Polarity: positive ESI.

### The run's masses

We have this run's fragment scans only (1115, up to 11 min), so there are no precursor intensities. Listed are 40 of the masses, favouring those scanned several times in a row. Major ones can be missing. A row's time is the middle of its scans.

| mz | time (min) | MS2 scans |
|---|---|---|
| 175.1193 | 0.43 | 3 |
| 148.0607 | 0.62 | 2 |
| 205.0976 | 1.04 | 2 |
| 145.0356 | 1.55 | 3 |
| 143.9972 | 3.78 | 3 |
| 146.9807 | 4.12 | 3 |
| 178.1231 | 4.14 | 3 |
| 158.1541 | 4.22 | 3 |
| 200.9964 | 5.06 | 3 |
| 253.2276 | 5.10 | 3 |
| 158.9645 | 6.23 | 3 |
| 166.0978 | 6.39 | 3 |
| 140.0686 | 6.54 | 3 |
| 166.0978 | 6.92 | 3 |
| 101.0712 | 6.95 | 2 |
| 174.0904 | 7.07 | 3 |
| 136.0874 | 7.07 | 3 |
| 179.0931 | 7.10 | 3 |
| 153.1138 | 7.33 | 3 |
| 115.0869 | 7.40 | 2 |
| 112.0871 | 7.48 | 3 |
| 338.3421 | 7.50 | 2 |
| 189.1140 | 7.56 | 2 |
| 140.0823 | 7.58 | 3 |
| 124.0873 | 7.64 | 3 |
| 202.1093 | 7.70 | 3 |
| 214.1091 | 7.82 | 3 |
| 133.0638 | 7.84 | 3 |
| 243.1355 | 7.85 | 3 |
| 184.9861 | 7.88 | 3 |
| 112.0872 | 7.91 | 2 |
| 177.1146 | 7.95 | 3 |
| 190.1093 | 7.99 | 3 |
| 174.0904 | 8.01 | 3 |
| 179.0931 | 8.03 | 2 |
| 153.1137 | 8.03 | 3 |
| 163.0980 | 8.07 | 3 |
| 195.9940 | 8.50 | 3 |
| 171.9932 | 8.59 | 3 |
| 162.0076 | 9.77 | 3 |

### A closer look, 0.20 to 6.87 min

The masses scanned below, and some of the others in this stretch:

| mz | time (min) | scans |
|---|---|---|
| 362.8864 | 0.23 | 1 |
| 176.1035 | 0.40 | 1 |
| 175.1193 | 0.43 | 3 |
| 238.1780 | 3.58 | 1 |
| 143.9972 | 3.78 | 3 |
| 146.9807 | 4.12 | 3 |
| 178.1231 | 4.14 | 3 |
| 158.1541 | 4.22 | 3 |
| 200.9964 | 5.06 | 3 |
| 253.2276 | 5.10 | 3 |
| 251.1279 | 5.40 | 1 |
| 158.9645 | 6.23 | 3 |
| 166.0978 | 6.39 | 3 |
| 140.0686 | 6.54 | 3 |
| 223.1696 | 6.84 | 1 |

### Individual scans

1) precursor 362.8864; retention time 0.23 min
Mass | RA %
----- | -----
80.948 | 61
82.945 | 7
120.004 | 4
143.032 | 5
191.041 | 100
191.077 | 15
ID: Likely inorganic or metal-containing ion. This scan alone may not settle the call.

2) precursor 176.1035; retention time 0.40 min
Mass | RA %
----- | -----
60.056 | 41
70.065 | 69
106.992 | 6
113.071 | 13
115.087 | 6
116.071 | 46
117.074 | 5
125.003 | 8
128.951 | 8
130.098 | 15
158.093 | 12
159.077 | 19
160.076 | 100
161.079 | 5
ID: Neutral losses: NH3 to 159.077, H2O to 158.093, CH2O2 to 130.098. Fragment formulas: 116.071 C5H10NO2+, 70.065 C4H8N+. [M+H]+ of C6H13N3O3; best candidate, uncertain: Citrulline, NC(=O)NCCCC(N)C(=O)O.
Possible structures for C6H13N3O3 [M+H]+ (probability):
0.58 Citrulline, NC(=O)NCCCC(N)C(=O)O
0.42 none of these

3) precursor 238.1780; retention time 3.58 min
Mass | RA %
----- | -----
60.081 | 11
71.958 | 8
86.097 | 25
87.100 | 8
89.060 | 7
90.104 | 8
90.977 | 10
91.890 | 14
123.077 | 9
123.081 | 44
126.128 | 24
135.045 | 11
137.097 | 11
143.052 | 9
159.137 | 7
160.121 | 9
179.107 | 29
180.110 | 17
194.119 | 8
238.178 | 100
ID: Ion formula C12H25NNaO2+; adduct and structure open. Another ion of the same compound would help confirm this.

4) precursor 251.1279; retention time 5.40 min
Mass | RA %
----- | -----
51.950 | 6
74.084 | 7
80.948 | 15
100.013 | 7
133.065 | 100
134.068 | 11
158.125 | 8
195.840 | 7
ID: C14H19O4+; most likely C14H18O4 as [M+H]+. No structure assigned.
Possible structures for C14H18O4 [M+H]+ (probability):
0.48 Cinoxate, CCOCCOC(=O)C=Cc1ccc(OC)cc1
0.52 none of these

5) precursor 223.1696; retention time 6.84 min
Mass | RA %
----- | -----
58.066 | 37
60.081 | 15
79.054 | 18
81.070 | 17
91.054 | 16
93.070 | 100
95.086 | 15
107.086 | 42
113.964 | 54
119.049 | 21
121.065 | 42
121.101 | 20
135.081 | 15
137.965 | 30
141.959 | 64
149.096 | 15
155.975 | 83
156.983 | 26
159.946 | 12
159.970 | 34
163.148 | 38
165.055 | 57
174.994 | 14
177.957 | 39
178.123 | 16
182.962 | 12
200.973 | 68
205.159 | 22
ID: Neutral losses: H2O to 205.159, C2H4O2 to 163.148. Fragment formulas: 121.065 C8H9O+, 107.086 C8H11+, 93.070 C7H9+. Ion formula probably C14H23O2+. Some main peaks are unassigned, so the spectrum may be mixed.

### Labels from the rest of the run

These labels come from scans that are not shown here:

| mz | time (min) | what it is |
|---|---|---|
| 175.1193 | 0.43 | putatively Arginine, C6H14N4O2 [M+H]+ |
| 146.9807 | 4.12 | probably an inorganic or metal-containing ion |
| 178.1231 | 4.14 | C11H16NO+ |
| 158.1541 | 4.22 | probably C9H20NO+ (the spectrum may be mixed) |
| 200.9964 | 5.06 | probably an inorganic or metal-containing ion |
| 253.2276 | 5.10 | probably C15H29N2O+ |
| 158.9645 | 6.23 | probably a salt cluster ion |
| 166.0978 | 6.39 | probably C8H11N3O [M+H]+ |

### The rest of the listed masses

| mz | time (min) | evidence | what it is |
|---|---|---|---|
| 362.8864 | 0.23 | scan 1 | probably an inorganic or metal-containing ion |
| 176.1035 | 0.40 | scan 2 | tentatively Citrulline, C6H13N3O3 [M+H]+ |
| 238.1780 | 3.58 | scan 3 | probably C12H25NNaO2+ |
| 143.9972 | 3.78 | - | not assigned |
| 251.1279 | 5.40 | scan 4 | probably C14H18O4 [M+H]+ |
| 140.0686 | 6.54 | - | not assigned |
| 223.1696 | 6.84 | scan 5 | tentatively C14H23O2+ (the spectrum may be mixed) |